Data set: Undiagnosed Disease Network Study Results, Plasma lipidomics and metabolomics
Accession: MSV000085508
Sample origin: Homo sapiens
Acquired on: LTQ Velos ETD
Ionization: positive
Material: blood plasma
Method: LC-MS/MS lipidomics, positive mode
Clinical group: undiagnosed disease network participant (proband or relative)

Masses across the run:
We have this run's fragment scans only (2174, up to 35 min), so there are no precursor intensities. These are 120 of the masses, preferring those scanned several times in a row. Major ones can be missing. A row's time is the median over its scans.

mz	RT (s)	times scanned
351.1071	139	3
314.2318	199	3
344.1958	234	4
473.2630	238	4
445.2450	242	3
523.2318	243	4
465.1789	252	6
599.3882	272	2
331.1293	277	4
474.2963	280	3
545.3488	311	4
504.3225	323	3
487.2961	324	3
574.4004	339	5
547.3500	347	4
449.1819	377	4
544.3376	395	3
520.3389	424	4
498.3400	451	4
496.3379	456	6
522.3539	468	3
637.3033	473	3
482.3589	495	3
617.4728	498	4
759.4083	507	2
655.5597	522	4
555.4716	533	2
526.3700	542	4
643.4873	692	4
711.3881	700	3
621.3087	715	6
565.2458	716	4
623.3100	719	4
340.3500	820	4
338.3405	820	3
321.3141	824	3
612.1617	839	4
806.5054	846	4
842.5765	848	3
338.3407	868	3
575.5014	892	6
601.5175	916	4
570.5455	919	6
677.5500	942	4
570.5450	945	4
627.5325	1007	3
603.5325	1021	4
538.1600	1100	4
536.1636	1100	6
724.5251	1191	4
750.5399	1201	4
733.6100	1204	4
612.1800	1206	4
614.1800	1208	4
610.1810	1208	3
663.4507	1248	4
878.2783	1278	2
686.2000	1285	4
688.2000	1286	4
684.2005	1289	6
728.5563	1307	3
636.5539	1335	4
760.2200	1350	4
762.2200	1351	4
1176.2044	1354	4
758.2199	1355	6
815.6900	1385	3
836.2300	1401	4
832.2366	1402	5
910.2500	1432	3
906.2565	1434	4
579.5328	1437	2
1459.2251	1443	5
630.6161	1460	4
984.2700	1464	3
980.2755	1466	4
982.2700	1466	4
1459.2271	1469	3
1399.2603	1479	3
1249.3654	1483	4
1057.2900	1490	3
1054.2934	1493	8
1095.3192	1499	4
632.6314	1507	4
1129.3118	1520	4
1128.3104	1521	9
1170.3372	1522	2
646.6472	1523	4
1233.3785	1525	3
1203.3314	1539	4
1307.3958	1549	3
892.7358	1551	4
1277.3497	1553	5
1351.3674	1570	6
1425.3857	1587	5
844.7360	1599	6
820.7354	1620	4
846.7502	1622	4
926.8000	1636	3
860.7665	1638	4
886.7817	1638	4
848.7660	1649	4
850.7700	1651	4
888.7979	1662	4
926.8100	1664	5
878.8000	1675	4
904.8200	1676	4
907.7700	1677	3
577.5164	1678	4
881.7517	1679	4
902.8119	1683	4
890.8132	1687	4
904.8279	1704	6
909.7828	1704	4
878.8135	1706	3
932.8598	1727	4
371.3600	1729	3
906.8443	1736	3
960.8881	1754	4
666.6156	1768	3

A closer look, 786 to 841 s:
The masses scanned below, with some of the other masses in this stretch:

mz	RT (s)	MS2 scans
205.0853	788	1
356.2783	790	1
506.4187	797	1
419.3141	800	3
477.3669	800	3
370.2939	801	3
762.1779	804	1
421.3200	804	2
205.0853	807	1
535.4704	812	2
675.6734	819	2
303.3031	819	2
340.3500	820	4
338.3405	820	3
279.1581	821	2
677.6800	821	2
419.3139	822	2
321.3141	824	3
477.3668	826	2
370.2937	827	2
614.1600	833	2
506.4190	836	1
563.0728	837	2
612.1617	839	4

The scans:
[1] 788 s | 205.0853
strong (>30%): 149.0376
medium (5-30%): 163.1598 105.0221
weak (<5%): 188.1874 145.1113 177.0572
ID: Likely formula C12H12O3 ([M+H]+, ion C12H13O3+).

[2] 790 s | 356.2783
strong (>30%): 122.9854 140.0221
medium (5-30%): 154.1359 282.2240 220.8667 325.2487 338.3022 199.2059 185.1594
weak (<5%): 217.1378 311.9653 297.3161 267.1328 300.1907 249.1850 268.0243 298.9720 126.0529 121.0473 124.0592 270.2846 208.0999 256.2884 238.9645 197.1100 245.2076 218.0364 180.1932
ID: Tentative composition C20H38NO4+. A better scan would help confirm this. Much of the strong signal is not assigned to this ion.

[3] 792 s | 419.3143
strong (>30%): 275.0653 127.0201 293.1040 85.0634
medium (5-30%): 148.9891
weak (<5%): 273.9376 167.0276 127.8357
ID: The ion is C26H43O4+. A better scan would help confirm this. Much of the strong signal is not assigned to this ion.

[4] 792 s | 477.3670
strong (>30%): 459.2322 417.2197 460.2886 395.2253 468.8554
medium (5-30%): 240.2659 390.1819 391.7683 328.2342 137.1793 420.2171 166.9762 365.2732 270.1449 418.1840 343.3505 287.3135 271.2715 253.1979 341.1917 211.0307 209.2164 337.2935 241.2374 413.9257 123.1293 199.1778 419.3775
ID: Tentative composition C28H49N2O4+. A better scan would help confirm this. Much of the strong signal is not assigned to this ion.

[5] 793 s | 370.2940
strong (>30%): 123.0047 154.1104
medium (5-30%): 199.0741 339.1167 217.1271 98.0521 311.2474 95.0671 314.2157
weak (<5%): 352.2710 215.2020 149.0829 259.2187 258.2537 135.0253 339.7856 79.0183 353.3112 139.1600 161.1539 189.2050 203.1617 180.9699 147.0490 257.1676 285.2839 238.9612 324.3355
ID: Tentative composition C21H40NO4+. A better scan would help confirm this. Much of the strong signal is not assigned to this ion.

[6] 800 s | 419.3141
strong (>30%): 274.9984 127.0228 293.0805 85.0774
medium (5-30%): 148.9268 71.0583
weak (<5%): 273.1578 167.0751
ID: The ion is C26H43O4+. A better scan would help confirm this. Much of the strong signal is not assigned to this ion.

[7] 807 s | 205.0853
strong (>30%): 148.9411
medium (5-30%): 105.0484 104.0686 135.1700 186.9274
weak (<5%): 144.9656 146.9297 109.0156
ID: Tentative composition C12H13O3+. A better scan would help confirm this. Much of the strong signal is not assigned to this ion.

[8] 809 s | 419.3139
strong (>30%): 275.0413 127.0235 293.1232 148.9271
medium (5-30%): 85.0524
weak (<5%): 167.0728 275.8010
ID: The ion is C26H43O4+. A better scan would help confirm this. Much of the strong signal is not assigned to this ion.

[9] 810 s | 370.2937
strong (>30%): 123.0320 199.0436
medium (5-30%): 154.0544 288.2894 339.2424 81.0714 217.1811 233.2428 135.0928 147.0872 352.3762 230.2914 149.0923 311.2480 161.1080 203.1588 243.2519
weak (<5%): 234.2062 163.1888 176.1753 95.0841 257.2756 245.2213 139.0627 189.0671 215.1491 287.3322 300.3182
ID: Tentative composition C21H40NO4+. (p = 0.83).
Peak formulas, by exact mass: 288.2894 C17H38NO2+ (C4H2O2 lost); 234.2062 C12H28NO3+; 123.0320 C6H5NO2+•

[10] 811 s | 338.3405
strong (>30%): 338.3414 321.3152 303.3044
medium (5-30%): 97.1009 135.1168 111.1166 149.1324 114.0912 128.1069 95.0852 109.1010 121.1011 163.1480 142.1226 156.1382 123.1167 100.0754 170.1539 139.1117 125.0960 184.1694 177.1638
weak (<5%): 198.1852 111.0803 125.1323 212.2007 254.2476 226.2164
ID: Lipid FA 22:1 amide (C22H43NO, [M+H]+), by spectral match. Class: fatty acid amide.
Peak formulas, by exact mass: 338.3414 precursor; 321.3152 C22H41O+ (NH3 lost); 303.3044 C22H39+ (H2O + NH3 lost); 254.2476 C16H32NO+ (C6H12 lost); 226.2164 C14H28NO+; 212.2007 C13H26NO+; 198.1852 C12H24NO+; 184.1694 C11H22NO+; 177.1638 C13H21+; 170.1539 C10H20NO+; 163.1480 C12H19+; 156.1382 C9H18NO+; 149.1324 C11H17+; 142.1226 C8H16NO+; 139.1117 C9H15O+; 135.1168 C10H15+; 128.1069 C7H14NO+; 125.1323 C9H17+; 123.1167 C9H15+; 121.1011 C9H13+; 114.0912 C6H12NO+; 111.1166 C8H15+; 109.1010 C8H13+; 97.1009 C7H13+

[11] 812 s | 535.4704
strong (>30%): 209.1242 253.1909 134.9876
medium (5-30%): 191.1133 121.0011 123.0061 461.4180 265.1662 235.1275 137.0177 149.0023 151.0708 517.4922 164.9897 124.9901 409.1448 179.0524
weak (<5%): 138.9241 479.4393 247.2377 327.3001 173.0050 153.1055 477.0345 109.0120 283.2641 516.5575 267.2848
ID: The ion is C34H63O4+. A better scan would help confirm this. Much of the strong signal is not assigned to this ion.

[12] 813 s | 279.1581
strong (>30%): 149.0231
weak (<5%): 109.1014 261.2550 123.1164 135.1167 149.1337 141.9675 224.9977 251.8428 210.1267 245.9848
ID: Tentatively Dibutyl phthalate, CCCCOC(=O)c1ccccc1C(=O)OCCCC or a related isomer (C16H22O4, [M+H]+). (p = 0.51).
Peak formulas, by exact mass: 149.0231 C8H5O3+

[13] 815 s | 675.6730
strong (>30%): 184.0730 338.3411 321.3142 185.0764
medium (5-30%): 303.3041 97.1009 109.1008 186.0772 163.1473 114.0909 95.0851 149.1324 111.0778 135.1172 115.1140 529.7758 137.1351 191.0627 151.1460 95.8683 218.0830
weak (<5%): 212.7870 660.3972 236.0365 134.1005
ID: Comes out with scan 10, and the two masses fit one molecule, C22H43NO, as [M+H]+ there and [2M+H]+ here. Going by this scan only: The ion at 338.3411 would be the monomer if this is a proton-bound dimer. By mass alone: 163.1473 C12H19+, 149.1324 C11H17+, 135.1172 C10H15+, 109.1008 C8H13+, 97.1009 C7H13+, 95.0851 C7H11+.

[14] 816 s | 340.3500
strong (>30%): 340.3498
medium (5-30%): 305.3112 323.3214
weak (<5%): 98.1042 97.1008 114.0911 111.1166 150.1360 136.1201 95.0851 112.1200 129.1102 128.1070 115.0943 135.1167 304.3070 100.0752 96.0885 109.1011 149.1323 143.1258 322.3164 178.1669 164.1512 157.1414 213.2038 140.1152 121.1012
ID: By mass alone: 135.1167 C10H15+, 128.1070 C7H14NO+, 121.1012 C9H13+, 114.0911 C6H12NO+, 111.1166 C8H15+, 109.1011 C8H13+, 97.1008 C7H13+, 95.0851 C7H11+.

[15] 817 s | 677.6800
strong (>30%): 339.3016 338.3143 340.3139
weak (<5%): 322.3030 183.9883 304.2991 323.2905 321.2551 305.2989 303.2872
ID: Tentative composition C44H87N2O2+. What was isolated is the M+2 isotope of that ion.

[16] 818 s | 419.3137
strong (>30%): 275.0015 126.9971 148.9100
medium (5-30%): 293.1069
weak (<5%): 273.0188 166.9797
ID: The ion is C26H43O4+. A better scan would help confirm this. Much of the strong signal is not assigned to this ion.

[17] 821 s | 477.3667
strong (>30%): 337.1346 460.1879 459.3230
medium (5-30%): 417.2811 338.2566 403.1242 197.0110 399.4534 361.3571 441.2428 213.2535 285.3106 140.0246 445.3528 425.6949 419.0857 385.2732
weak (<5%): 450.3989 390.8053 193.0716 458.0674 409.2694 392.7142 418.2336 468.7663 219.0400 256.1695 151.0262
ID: Tentative composition C28H49N2O4+. A better scan would help confirm this. Much of the strong signal is not assigned to this ion.

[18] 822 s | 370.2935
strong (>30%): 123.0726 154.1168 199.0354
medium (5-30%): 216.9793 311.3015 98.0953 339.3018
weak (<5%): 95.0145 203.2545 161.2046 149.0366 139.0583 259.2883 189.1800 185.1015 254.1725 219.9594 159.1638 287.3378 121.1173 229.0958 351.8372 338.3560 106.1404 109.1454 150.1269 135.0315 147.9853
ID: Tentative composition C21H40NO4+. Much of the strong signal is not assigned to this ion.

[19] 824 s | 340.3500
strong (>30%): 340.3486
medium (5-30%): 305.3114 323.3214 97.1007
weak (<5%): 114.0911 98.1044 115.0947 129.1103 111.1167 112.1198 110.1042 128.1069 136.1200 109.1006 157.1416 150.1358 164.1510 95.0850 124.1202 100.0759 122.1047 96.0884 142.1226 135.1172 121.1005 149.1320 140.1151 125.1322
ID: By mass alone: 135.1172 C10H15+, 128.1069 C7H14NO+, 125.1322 C9H17+, 121.1005 C9H13+, 114.0911 C6H12NO+, 111.1167 C8H15+, 109.1006 C8H13+, 100.0759 C5H10NO+, 97.1007 C7H13+, 95.0850 C7H11+.

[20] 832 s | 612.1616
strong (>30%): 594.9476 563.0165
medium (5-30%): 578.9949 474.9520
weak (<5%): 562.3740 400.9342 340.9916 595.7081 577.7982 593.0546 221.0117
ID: Reads as siloxane background ion. A better scan would help confirm this. (p = 0.93)

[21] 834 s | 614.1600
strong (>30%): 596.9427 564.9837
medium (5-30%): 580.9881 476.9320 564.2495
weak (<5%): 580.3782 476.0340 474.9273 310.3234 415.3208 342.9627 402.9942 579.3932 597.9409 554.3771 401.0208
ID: Reads as siloxane background ion. A better scan would help confirm this. (p = 0.93)

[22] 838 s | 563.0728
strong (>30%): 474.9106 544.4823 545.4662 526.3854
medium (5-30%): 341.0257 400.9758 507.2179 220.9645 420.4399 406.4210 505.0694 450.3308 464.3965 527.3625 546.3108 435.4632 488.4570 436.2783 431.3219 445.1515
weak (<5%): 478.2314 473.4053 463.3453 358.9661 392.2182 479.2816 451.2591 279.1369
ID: Reads as siloxane background ion. A better scan would help confirm this. (p = 0.93)

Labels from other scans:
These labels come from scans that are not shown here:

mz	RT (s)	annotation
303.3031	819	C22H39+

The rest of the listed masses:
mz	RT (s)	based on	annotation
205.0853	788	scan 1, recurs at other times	probably C12H12O3 [M+H]+ (perhaps background, or a peak's tail)
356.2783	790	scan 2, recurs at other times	tentatively C20H38NO4+ (the spectrum may be mixed) (perhaps background, or a peak's tail)
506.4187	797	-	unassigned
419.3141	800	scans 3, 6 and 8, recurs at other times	probably C26H43O4+ (the spectrum may be mixed) (perhaps background, or a peak's tail)
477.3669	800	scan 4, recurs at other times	tentatively C28H49N2O4+ (the spectrum may be mixed) (perhaps background, or a peak's tail)
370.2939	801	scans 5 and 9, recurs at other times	tentatively C21H40NO4+ (the spectrum may be mixed) (perhaps background, or a peak's tail)
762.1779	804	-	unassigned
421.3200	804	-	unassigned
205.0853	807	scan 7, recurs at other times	tentatively C12H13O3+ (the spectrum may be mixed) (perhaps background, or a peak's tail)
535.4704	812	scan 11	probably C34H63O4+ (the spectrum may be mixed)
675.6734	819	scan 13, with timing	probably [2M+H]+ of the molecule that gives 338.3405 (putatively FA 22:1 amide), usually a lab contaminant
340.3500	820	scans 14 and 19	unassigned
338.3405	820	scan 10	putatively FA 22:1 amide, C22H43NO [M+H]+, usually a lab contaminant
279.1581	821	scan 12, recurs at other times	tentatively Dibutyl phthalate or an isomer, C16H22O4 [M+H]+, usually a lab contaminant (perhaps background, or a peak's tail)
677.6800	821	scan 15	perhaps an isotope peak of C44H87N2O2+
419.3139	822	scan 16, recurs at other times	probably C26H43O4+ (the spectrum may be mixed) (perhaps background, or a peak's tail)
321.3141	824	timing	probably [M+H-NH3]+ of the molecule that gives 338.3405 (putatively FA 22:1 amide), usually a lab contaminant
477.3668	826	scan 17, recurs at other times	tentatively C28H49N2O4+ (the spectrum may be mixed) (perhaps background, or a peak's tail)
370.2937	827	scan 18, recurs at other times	tentatively C21H40NO4+ (the spectrum may be mixed) (perhaps background, or a peak's tail)
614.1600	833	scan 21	probably a siloxane background ion
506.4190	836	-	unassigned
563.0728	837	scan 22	probably a siloxane background ion
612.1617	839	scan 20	probably a siloxane background ion

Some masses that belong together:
- At 820 s, 3 masses probably come from one molecule, putatively FA 22:1 amide (C22H43NO), usually a lab contaminant: 338.3405 [M+H]+, 675.6734 [2M+H]+ and 321.3141 [M+H-NH3]+.